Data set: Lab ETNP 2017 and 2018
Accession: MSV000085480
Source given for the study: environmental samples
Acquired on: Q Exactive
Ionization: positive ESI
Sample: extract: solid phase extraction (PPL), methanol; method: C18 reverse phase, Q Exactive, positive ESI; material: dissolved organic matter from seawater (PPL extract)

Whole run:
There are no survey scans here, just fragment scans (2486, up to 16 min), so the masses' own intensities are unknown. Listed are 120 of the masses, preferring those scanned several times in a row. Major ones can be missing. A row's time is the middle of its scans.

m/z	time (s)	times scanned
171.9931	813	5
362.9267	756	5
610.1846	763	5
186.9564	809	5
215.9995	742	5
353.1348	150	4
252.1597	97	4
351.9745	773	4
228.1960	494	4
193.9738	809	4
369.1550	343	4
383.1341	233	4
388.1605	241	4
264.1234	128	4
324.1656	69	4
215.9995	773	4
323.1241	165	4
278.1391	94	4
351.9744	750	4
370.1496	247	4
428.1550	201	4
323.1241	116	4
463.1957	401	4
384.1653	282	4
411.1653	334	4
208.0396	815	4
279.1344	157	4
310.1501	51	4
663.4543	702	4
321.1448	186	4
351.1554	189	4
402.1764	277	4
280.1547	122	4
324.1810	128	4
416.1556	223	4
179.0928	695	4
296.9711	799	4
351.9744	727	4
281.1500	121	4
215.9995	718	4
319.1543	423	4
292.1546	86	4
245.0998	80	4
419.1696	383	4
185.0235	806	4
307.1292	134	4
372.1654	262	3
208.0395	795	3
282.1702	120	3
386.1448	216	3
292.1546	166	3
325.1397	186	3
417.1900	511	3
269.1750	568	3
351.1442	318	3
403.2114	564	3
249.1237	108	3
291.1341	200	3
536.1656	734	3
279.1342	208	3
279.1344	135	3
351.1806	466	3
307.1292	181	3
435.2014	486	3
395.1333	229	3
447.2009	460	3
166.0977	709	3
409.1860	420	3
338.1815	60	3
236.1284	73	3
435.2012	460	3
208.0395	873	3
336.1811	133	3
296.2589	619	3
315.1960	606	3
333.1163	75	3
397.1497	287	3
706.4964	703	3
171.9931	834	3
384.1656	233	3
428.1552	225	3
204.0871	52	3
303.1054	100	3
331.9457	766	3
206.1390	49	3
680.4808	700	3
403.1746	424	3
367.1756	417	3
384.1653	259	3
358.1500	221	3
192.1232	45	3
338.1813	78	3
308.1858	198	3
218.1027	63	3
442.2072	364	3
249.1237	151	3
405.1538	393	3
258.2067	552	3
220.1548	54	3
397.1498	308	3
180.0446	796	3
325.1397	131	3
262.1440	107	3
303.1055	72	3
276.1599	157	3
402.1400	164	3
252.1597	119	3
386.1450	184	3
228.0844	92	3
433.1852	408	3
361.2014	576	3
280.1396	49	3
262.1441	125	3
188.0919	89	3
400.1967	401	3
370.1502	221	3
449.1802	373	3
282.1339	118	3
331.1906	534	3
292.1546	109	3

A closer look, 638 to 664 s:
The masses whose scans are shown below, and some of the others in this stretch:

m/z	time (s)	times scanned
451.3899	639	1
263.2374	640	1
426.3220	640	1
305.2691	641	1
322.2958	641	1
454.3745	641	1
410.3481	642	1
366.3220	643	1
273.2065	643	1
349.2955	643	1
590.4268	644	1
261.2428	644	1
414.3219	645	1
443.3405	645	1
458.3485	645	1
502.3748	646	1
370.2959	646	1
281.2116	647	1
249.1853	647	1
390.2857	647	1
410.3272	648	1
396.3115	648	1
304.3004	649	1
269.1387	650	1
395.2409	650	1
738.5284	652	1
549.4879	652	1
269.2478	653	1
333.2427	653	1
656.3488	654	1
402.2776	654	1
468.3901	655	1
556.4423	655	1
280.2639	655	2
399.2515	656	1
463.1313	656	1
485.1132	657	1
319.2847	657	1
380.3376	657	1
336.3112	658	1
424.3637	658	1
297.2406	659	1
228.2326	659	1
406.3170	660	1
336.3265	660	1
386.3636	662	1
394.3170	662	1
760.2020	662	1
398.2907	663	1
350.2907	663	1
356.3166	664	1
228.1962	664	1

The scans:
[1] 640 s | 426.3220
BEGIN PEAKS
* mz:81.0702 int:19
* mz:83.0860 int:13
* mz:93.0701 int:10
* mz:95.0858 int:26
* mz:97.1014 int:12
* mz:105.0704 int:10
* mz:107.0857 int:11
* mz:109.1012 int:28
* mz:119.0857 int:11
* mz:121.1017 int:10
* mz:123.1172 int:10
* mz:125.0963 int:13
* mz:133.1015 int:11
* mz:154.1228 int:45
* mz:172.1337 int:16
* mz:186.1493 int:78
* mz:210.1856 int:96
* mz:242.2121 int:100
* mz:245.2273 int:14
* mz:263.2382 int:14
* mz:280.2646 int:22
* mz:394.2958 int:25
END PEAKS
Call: Ion formula C24H44NO5+; adduct and structure open. This scan alone may not settle the call.
Peak assignments:
394.2958 C23H40NO4+
280.2646 C18H34NO+
263.2382 C18H31O+
245.2273 C18H29+
242.2121 C14H28NO2+
210.1856 C13H24NO+
186.1493 C10H20NO2+
172.1337 C9H18NO2+
154.1228 C9H16NO+
133.1015 C10H13+
125.0963 C8H13O+
123.1172 C9H15+
121.1017 C9H13+
119.0857 C9H11+
109.1012 C8H13+
107.0857 C8H11+
105.0704 C8H9+
97.1014 C7H13+
95.0858 C7H11+
93.0701 C7H9+
83.0860 C6H11+
81.0702 C6H9+

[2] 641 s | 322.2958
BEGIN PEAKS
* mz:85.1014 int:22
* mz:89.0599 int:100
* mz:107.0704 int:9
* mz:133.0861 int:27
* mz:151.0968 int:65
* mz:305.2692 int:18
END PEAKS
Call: [M+NH4]+ of C17H36O4; a weak lead is 2-[2-(2-undecoxyethoxy)ethoxy]ethanol, CCCCCCCCCCCOCCOCCOCCO or something close to it. Likely class: Organooxygen compounds.
Peak assignments:
305.2692 C17H37O4+
151.0968 C6H15O4+
107.0704 C4H11O3+
85.1014 C6H13+

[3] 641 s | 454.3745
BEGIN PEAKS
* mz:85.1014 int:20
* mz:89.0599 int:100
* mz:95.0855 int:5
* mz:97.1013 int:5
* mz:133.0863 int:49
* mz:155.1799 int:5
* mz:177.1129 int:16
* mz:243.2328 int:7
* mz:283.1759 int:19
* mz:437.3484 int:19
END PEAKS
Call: [M+NH4]+ of C23H48O7; a weak lead is CCCCCCCCCCCOCCOCCOCCOCCOCCOCCO or something close to it. Likely class: Organooxygen compounds.
Peak assignments:
437.3484 C23H49O7+
283.1759 C12H27O7+
243.2328 C15H31O2+
177.1129 C8H17O4+
155.1799 C11H23+
133.0863 C6H13O3+
97.1013 C7H13+
95.0855 C7H11+
89.0599 C4H9O2+
85.1014 C6H13+

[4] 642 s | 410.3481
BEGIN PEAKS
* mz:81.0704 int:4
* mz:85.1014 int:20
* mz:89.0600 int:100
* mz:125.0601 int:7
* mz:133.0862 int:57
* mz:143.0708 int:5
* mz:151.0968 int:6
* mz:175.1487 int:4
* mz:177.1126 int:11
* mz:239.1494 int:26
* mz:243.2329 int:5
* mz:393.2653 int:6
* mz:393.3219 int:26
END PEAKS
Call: [M+NH4]+ of C21H44O6; a weak lead is 2-[2-[2-[2-(2-undecoxyethoxy)ethoxy]ethoxy]ethoxy]ethanol, CCCCCCCCCCCOCCOCCOCCOCCOCCO or something close to it. Likely class: Organooxygen compounds.
Peak assignments:
393.3219 C21H45O6+
239.1494 C10H23O6+
175.1487 C13H19+
151.0968 C6H15O4+
143.0708 C7H11O3+
125.0601 C7H9O2+
85.1014 C6H13+
81.0704 C6H9+

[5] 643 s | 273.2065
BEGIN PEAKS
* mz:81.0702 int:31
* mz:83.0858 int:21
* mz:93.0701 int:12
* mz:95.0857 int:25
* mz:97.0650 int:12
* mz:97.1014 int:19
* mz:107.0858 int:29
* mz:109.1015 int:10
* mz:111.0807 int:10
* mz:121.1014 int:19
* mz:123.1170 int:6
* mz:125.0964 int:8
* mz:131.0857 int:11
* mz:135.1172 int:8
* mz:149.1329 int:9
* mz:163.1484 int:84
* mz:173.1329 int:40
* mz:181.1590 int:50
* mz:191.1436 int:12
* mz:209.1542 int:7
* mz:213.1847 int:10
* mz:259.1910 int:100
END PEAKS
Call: Likely formula C15H28O4 ([M+H]+, ion C15H29O4+). Likely class: Fatty Acyls.
Peak assignments:
259.1910 C14H27O4+
213.1847 C13H25O2+
209.1542 C13H21O2+
191.1436 C13H19O+
181.1590 C12H21O+
173.1329 C13H17+
163.1484 C12H19+
149.1329 C11H17+
135.1172 C10H15+
131.0857 C10H11+
125.0964 C8H13O+
123.1170 C9H15+
121.1014 C9H13+
111.0807 C7H11O+
109.1015 C8H13+
107.0858 C8H11+
97.1014 C7H13+
97.0650 C6H9O+
95.0857 C7H11+
93.0701 C7H9+
83.0858 C6H11+
81.0702 C6H9+
Ranked candidates for C15H28O4 [M+H]+:
0.15 Dimethyl brassylate, COC(=O)CCCCCCCCCCCC(=O)OC
0.85 something else

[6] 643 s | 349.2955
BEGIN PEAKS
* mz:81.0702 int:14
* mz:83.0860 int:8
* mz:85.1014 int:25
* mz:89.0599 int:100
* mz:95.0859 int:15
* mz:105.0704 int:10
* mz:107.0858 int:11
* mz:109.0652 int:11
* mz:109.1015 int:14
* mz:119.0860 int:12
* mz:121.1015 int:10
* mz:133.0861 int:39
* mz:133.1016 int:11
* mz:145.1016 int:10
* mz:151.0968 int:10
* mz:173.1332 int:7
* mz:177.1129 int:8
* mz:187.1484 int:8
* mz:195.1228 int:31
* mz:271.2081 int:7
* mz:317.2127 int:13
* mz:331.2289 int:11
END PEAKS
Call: [M+H]+ of C19H40O5; a weak lead is 2-[2-[2-(2-undecoxyethoxy)ethoxy]ethoxy]ethanol, CCCCCCCCCCCOCCOCCOCCOCCO or something close to it. Likely class: Organooxygen compounds.
Peak assignments:
195.1228 C8H19O5+
187.1484 C14H19+
173.1332 C13H17+
151.0968 C6H15O4+
145.1016 C11H13+
133.1016 C10H13+
121.1015 C9H13+
119.0860 C9H11+
109.1015 C8H13+
109.0652 C7H9O+
107.0858 C8H11+
105.0704 C8H9+
95.0859 C7H11+
85.1014 C6H13+
83.0860 C6H11+
81.0702 C6H9+

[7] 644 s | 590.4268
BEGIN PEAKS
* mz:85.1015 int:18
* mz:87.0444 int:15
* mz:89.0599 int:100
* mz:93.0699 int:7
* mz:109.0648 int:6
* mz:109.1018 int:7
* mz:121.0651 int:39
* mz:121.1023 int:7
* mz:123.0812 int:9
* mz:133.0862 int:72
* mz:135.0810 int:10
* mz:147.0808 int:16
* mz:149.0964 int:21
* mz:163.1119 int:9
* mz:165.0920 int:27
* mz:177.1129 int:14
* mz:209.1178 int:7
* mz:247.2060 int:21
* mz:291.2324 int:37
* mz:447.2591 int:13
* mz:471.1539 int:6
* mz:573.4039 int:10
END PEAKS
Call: [M+NH4]+ of C31H56O9; a weak lead is CCCCCCCCCc1ccc(OCCOCCOCCOCCOCCOCCOCCOCCO)cc1 or something close to it. Likely class: Phenol ethers.
Peak assignments:
447.2591 C22H39O9+
291.2324 C19H31O2+
247.2060 C17H27O+
209.1178 C12H17O3+
165.0920 C10H13O2+
163.1119 C11H15O+
149.0964 C10H13O+
147.0808 C10H11O+
135.0810 C9H11O+
123.0812 C8H11O+
121.1023 C9H13+
121.0651 C8H9O+
109.1018 C8H13+
109.0648 C7H9O+
93.0699 C7H9+
87.0444 C4H7O2+
85.1015 C6H13+
Ranked candidates for C31H56O9 [M+NH4]+:
0.30 CCCCCCCCCc1ccc(OCCOCCOCCOCCOCCOCCOCCOCCO)cc1
0.20 CCCCCCC(C)(C)c1ccc(OCCOCCOCCOCCOCCOCCOCCOCCO)cc1
0.50 something else

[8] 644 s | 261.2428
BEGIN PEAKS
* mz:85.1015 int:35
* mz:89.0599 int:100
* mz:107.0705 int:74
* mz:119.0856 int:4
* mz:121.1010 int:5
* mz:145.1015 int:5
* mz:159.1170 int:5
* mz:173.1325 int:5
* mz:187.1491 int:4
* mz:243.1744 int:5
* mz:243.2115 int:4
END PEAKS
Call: [M+H]+ of C15H32O3; a weak lead is 2-(2-undecoxyethoxy)ethanol, CCCCCCCCCCCOCCOCCO or something close to it. Likely class: Organooxygen compounds.
Peak assignments:
121.1010 C9H13+
107.0705 C4H11O3+
85.1015 C6H13+

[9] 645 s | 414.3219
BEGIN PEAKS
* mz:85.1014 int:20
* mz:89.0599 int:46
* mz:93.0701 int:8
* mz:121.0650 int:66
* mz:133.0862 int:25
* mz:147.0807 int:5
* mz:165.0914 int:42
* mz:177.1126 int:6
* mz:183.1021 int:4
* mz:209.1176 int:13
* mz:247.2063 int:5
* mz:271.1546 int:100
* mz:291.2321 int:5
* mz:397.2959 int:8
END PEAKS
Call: Likely formula C23H40O5 ([M+NH4]+, ion C23H44NO5+).
Peak assignments:
397.2959 C23H41O5+
271.1546 C14H23O5+
209.1176 C12H17O3+
183.1021 C10H15O3+
165.0914 C10H13O2+
147.0807 C10H11O+
121.0650 C8H9O+
93.0701 C7H9+
85.1014 C6H13+

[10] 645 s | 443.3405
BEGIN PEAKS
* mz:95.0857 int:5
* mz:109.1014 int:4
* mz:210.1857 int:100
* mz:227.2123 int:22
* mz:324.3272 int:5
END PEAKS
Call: Tentative formulas, best first: C23H47N4O2S+, score 0.11; C24H48N2O3P+, score 0.10. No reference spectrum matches.

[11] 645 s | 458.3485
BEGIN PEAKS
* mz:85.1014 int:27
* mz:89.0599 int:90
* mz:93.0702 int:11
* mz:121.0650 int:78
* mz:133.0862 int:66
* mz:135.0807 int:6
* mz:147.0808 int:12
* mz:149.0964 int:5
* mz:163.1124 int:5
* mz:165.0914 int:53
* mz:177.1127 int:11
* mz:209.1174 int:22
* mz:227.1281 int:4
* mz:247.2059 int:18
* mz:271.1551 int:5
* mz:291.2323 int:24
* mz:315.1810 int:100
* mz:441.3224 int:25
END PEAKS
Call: Likely formula C25H44O6 ([M+NH4]+, ion C25H48NO6+). Likely class: Benzene and substituted derivatives.
Peak assignments:
441.3224 C25H45O6+
315.1810 C16H27O6+
271.1551 C14H23O5+
247.2059 C17H27O+
227.1281 C12H19O4+
209.1174 C12H17O3+
165.0914 C10H13O2+
163.1124 C11H15O+
149.0964 C10H13O+
147.0808 C10H11O+
135.0807 C9H11O+
121.0650 C8H9O+
93.0702 C7H9+
85.1014 C6H13+
Ranked candidates for C25H44O6 [M+NH4]+:
0.28 CCCCCCC(C)(C)c1ccc(OCCOCCOCCOCCOCCO)cc1
0.14 CCCCCCCCCc1ccc(OCCOCCOCCOCCOCCO)cc1
0.58 something else

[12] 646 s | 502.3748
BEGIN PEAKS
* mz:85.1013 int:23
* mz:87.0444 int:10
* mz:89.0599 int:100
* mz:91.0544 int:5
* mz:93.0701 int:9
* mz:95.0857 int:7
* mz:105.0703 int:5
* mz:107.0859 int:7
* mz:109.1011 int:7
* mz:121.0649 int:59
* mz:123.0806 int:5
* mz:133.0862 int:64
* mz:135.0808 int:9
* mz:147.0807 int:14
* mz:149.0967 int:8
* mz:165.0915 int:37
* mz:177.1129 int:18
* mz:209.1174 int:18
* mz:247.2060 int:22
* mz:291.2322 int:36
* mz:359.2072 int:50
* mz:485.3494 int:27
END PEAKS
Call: Likely formula C27H48O7 ([M+NH4]+, ion C27H52NO7+). Likely class: Benzene and substituted derivatives.
Peak assignments:
485.3494 C27H49O7+
359.2072 C18H31O7+
247.2060 C17H27O+
209.1174 C12H17O3+
165.0915 C10H13O2+
149.0967 C10H13O+
147.0807 C10H11O+
135.0808 C9H11O+
123.0806 C8H11O+
121.0649 C8H9O+
109.1011 C8H13+
107.0859 C8H11+
105.0703 C8H9+
95.0857 C7H11+
93.0701 C7H9+
91.0544 C7H7+
87.0444 C4H7O2+
85.1013 C6H13+
Ranked candidates for C27H48O7 [M+NH4]+:
0.21 CCCCCCC(C)(C)c1ccc(OCCOCCOCCOCCOCCOCCO)cc1
0.14 CCCCCCCCCc1ccc(OCCOCCOCCOCCOCCOCCO)cc1
0.65 something else

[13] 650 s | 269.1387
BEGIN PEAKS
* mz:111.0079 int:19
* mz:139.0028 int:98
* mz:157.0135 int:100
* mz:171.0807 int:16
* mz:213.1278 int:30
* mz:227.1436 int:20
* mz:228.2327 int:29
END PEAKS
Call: Tentative composition C14H21O5+.
Peak assignments:
171.0807 C12H11O+
157.0135 C6H5O5+
111.0079 C5H3O3+

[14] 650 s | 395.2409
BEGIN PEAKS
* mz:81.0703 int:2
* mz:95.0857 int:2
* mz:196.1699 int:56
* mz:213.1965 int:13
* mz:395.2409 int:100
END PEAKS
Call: Ion formula C20H36NaO6+; adduct and structure open. Another ion of the same compound would help confirm this.

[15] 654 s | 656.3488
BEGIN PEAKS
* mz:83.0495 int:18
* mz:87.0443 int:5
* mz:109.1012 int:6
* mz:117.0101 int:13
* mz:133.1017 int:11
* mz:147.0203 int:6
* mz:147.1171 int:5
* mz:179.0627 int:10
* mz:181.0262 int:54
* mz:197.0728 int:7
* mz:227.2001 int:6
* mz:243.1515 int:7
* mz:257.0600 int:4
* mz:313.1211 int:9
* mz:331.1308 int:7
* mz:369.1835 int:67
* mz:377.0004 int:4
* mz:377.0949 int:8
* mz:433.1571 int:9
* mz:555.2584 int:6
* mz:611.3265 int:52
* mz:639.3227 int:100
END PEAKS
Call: Losses from the precursor: NH3 to 639.3227, CH3NO to 611.3265. Small ions: 133.1017 C10H13+, 109.1012 C8H13+, 87.0443 C4H7O2+, 83.0495 C5H7O+. No formula scored well. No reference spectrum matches.

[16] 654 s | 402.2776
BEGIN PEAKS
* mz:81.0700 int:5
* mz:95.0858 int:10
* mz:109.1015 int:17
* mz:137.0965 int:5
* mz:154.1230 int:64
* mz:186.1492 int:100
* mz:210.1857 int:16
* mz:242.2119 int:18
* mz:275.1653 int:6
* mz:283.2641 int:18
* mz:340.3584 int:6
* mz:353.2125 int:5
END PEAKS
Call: Small ions: 154.1230 C9H16NO+, 109.1015 C8H13+, 95.0858 C7H11+, 81.0700 C6H9+. Tentative formulas, best first: C21H41NO4P+, score 0.20. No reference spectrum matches.

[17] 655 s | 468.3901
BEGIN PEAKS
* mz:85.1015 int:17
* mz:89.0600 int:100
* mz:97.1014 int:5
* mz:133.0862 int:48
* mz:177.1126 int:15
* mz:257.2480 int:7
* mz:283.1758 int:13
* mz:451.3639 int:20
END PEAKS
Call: Likely formula C24H50O7 ([M+NH4]+, ion C24H54NO7+). Likely class: Organooxygen compounds.
Peak assignments:
451.3639 C24H51O7+
283.1758 C12H27O7+
257.2480 C16H33O2+
97.1014 C7H13+
85.1015 C6H13+
Ranked candidates for C24H50O7 [M+NH4]+:
0.38 Hexaethylene glycol monododecyl ether, CCCCCCCCCCCCOCCOCCOCCOCCOCCOCCO
0.05 CCCCCCCCCCC(C)OCCOCCOCCOCCOCCOCCO (in silico)
0.57 something else

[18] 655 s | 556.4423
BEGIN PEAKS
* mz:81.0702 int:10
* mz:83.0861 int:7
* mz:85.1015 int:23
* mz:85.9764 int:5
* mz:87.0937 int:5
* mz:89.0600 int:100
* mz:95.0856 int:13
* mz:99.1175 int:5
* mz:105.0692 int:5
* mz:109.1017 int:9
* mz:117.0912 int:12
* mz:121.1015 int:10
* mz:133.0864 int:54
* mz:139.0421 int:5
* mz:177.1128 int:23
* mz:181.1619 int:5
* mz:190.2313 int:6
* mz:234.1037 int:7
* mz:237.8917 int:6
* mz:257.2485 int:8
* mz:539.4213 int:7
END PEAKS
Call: [M+NH4]+ of C28H58O9; a weak lead is Octaethylene glycol monododecyl ether, CCCCCCCCCCCCOCCOCCOCCOCCOCCOCCOCCOCCO or something close to it. Likely class: Organooxygen compounds.
Peak assignments:
257.2485 C16H33O2+
177.1128 C8H17O4+
133.0864 C6H13O3+
121.1015 C9H13+
117.0912 C6H13O2+
109.1017 C8H13+
105.0692 C8H9+
99.1175 C7H15+
95.0856 C7H11+
89.0600 C4H9O2+
85.1015 C6H13+
83.0861 C6H11+
81.0702 C6H9+

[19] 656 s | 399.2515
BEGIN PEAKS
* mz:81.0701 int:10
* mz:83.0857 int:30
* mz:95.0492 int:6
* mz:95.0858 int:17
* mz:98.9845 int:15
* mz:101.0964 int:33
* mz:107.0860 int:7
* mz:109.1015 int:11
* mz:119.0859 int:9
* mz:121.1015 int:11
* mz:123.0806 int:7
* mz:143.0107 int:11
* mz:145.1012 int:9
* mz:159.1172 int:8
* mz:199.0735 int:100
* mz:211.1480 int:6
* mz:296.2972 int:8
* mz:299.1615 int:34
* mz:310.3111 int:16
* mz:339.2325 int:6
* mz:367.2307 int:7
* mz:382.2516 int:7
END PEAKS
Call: [M+H]+ of C18H39O7P, probably Tri(butoxyethyl)phosphate, CCCCOCCOP(=O)(OCCOCCCC)OCCOCCCC. Likely class: Organic phosphoric acids and derivatives.
Peak assignments:
299.1615 C12H28O6P+ from *OP(=O)(OCCOCCCC)OCCOCCCC
211.1480 C16H19+
199.0735 C6H16O5P+
159.1172 C12H15+
145.1012 C11H13+
143.0107 C2H8O5P+
123.0806 C8H11O+
121.1015 C9H13+
119.0859 C9H11+
109.1015 C8H13+
107.0860 C8H11+
101.0964 C6H13O+ from *CCOCCCC
98.9845 H4O4P+
95.0858 C7H11+
95.0492 C6H7O+
83.0857 C6H11+
81.0701 C6H9+
Ranked candidates for C18H39O7P [M+H]+:
0.86 Tri(butoxyethyl)phosphate, CCCCOCCOP(=O)(OCCOCCCC)OCCOCCCC
0.14 something else

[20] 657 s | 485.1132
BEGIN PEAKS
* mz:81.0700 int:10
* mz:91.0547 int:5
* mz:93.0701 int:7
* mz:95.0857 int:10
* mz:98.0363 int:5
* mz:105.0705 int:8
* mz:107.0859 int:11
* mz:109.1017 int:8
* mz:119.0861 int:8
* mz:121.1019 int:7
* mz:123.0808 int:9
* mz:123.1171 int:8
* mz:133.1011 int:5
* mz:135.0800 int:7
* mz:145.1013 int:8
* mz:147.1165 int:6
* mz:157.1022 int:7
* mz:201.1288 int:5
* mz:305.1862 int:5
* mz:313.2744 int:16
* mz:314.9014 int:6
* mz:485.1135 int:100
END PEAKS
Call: Ion formula C23H21F3N2NaO3S+; adduct and structure open. Another ion of the same compound would help confirm this.
Peak assignments:
485.1135 C23H21F3N2NaO3S+ (precursor)
147.1165 C11H15+
145.1013 C11H13+
135.0800 C9H11O+
133.1011 C10H13+
123.1171 C9H15+
123.0808 C8H11O+
109.1017 C8H13+
107.0859 C8H11+
95.0857 C7H11+
93.0701 C7H9+
81.0700 C6H9+

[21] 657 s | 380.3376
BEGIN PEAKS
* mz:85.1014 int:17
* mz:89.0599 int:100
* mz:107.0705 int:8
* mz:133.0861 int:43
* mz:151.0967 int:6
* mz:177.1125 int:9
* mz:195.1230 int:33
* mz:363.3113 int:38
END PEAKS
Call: Likely 3,6,9,12-Tetraoxatetracosan-1-ol, CCCCCCCCCCCCOCCOCCOCCOCCO or a close isomer (C20H42O5, [M+NH4]+). Likely class: Organooxygen compounds.
Peak assignments:
363.3113 C20H43O5+
195.1230 C8H19O5+
151.0967 C6H15O4+
107.0705 C4H11O3+
85.1014 C6H13+

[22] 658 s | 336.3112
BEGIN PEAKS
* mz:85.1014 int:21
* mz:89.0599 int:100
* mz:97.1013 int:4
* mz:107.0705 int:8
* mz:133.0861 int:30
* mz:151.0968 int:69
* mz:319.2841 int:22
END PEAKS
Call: Likely Triethylene Glycol Monododecyl Ether, CCCCCCCCCCCCOCCOCCOCCO or a close isomer (C18H38O4, [M+NH4]+). Likely class: Organooxygen compounds.
Peak assignments:
319.2841 C18H39O4+
151.0968 C6H15O4+
107.0705 C4H11O3+
97.1013 C7H13+
85.1014 C6H13+

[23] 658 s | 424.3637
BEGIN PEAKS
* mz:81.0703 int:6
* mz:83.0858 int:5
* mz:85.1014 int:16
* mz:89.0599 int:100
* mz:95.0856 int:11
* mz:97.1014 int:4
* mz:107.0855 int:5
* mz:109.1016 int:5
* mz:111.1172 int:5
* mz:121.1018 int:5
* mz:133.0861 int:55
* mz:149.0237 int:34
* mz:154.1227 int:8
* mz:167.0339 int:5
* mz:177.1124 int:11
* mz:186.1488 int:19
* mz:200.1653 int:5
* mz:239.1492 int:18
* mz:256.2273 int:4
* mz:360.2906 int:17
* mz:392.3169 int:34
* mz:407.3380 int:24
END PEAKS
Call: Likely Laureth-5, CCCCCCCCCCCCOCCOCCOCCOCCOCCO or a close isomer (C22H46O6, [M+NH4]+). Likely class: Organooxygen compounds.
Peak assignments:
407.3380 C22H47O6+
239.1492 C10H23O6+
200.1653 C11H22NO2+
186.1488 C10H20NO2+
154.1227 C9H16NO+
121.1018 C9H13+
111.1172 C8H15+
109.1016 C8H13+
107.0855 C8H11+
97.1014 C7H13+
95.0856 C7H11+
85.1014 C6H13+
83.0858 C6H11+
81.0703 C6H9+

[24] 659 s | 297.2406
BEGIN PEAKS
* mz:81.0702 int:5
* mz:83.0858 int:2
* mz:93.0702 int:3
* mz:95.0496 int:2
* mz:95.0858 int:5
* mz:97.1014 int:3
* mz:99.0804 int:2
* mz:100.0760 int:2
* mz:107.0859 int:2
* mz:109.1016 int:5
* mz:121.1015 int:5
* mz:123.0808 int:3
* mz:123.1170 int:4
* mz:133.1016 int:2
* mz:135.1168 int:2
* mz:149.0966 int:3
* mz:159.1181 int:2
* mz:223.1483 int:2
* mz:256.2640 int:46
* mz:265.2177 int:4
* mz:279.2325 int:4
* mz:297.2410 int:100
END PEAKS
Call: Ion formula C16H34NaO3+; adduct and structure open. Another ion of the same compound would help confirm this.

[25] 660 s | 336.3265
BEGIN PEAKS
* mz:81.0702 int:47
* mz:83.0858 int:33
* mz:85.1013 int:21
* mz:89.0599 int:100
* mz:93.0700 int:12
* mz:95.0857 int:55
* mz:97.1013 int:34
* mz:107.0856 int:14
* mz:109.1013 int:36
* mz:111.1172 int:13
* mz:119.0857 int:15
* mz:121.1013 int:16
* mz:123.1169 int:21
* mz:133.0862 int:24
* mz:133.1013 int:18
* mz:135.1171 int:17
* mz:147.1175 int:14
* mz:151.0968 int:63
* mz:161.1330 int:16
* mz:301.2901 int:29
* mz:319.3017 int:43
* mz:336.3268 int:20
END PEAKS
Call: Tentative composition C22H42NO+.
Peak assignments:
336.3268 C22H42NO+ (precursor)
301.2901 C22H37+
161.1330 C12H17+
147.1175 C11H15+
135.1171 C10H15+
133.1013 C10H13+
123.1169 C9H15+
121.1013 C9H13+
119.0857 C9H11+
111.1172 C8H15+
109.1013 C8H13+
107.0856 C8H11+
97.1013 C7H13+
95.0857 C7H11+
93.0700 C7H9+
85.1013 C6H13+
83.0858 C6H11+
81.0702 C6H9+

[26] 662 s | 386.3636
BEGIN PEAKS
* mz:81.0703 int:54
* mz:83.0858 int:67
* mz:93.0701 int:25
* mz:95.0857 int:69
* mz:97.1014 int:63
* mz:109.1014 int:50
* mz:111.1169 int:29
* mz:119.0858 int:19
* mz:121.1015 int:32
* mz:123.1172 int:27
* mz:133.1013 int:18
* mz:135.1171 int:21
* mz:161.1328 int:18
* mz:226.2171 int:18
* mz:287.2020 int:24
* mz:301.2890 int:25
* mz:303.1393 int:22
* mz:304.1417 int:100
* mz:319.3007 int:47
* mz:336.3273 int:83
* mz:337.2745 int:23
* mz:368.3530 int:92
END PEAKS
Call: Likely formula C23H47NO3 ([M+H]+, ion C23H48NO3+). Likely class: Fatty Acyls.
Peak assignments:
368.3530 C23H46NO2+
336.3273 C22H42NO+
319.3007 C22H39O+
301.2890 C22H37+
226.2171 C14H28NO+
161.1328 C12H17+
135.1171 C10H15+
133.1013 C10H13+
123.1172 C9H15+
121.1015 C9H13+
119.0858 C9H11+
111.1169 C8H15+
109.1014 C8H13+
97.1014 C7H13+
95.0857 C7H11+
93.0701 C7H9+
83.0858 C6H11+
81.0703 C6H9+

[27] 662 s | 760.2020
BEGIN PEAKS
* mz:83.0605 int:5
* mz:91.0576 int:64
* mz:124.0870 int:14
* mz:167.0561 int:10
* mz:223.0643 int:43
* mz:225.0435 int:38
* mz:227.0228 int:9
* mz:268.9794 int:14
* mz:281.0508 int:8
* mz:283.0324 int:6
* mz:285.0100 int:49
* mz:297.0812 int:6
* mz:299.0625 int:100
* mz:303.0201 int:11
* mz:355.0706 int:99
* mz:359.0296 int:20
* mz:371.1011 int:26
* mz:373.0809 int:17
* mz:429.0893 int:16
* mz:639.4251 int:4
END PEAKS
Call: Likely siloxane background ion.

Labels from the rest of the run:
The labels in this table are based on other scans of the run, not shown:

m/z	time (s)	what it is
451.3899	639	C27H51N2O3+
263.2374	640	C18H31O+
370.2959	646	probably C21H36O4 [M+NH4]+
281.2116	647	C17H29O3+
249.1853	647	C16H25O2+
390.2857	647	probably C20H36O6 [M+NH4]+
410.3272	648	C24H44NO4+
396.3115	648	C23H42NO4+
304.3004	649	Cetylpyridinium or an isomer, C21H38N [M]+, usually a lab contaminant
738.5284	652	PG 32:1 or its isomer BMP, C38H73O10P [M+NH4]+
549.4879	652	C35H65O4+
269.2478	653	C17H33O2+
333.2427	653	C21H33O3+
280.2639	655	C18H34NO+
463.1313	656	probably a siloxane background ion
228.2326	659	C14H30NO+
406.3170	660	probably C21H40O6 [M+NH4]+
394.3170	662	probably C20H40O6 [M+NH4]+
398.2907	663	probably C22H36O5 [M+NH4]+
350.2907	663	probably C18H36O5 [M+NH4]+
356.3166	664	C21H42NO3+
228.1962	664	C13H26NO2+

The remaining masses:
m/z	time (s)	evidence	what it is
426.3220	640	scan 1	probably C24H44NO5+
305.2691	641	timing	probably [M+H]+ of the molecule that gives 322.2958 (tentatively 2-[2-(2-undecoxyethoxy)ethoxy]ethanol or an isomer), usually a lab contaminant
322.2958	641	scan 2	tentatively 2-[2-(2-undecoxyethoxy)ethoxy]ethanol or an isomer, C17H36O4 [M+NH4]+, usually a lab contaminant
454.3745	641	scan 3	tentatively CCCCCCCCCCCOCCOCCOCCOCCOCCOCCO or an isomer, C23H48O7 [M+NH4]+, usually a lab contaminant
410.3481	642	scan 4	tentatively 2-[2-[2-[2-(2-undecoxyethoxy)ethoxy]ethoxy]ethoxy]ethanol or an isomer, C21H44O6 [M+NH4]+, usually a lab contaminant
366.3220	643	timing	probably [M+NH4]+ of the molecule that gives 349.2955 (C19H40O5), usually a lab contaminant
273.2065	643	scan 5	probably C15H28O4 [M+H]+
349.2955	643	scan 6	tentatively 2-[2-[2-(2-undecoxyethoxy)ethoxy]ethoxy]ethanol or an isomer, C19H40O5 [M+H]+, usually a lab contaminant
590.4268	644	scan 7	tentatively CCCCCCCCCc1ccc(OCCOCCOCCOCCOCCOCCOCCOCCO)cc1 or an isomer, C31H56O9 [M+NH4]+, usually a lab contaminant
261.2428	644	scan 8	tentatively 2-(2-undecoxyethoxy)ethanol or an isomer, C15H32O3 [M+H]+, usually a lab contaminant
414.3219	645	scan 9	probably C23H40O5 [M+NH4]+
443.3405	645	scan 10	unlabelled
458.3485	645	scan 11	probably C25H44O6 [M+NH4]+
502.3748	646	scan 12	probably C27H48O7 [M+NH4]+
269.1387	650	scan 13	tentatively C14H21O5+
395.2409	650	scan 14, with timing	probably [M+Na]+ of the molecule that gives 390.2857 (C20H36O6)
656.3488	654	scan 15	unlabelled
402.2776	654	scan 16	unlabelled
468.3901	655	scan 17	probably C24H50O7 [M+NH4]+
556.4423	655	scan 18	tentatively Octaethylene glycol monododecyl ether or an isomer, C28H58O9 [M+NH4]+, usually a lab contaminant
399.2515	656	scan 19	likely Tri(butoxyethyl)phosphate, C18H39O7P [M+H]+, usually a lab contaminant
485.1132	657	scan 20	probably C23H21F3N2NaO3S+
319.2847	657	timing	probably [M+H]+ of the molecule that gives 336.3112 (likely Triethylene Glycol Monododecyl Ether or an isomer), usually a lab contaminant
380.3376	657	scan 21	likely 3,6,9,12-Tetraoxatetracosan-1-ol or an isomer, C20H42O5 [M+NH4]+, usually a lab contaminant
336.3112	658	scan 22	likely Triethylene Glycol Monododecyl Ether or an isomer, C18H38O4 [M+NH4]+, usually a lab contaminant
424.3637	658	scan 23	likely Laureth-5 or an isomer, C22H46O6 [M+NH4]+, usually a lab contaminant
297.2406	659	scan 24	probably C16H34NaO3+
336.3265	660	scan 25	tentatively C22H42NO+
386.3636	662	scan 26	probably C23H47NO3 [M+H]+
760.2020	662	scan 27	probably a siloxane background ion

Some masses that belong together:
- At 641 s, 2 masses probably come from one molecule, tentatively 2-[2-(2-undecoxyethoxy)ethoxy]ethanol or an isomer (C17H36O4), usually a lab contaminant: 322.2958 [M+NH4]+ and 305.2691 [M+H]+.
- At 643 s, 2 masses probably come from one molecule, tentatively 2-[2-[2-(2-undecoxyethoxy)ethoxy]ethoxy]ethanol or an isomer (C19H40O5), usually a lab contaminant: 349.2955 [M+H]+ and 366.3220 [M+NH4]+.
- At 647 s, 2 masses probably come from one molecule, C20H36O6: 390.2857 [M+NH4]+ and 395.2409 [M+Na]+.
- At 658 s, 2 masses probably come from one molecule, likely Triethylene Glycol Monododecyl Ether or an isomer (C18H38O4), usually a lab contaminant: 336.3112 [M+NH4]+ and 319.2847 [M+H]+.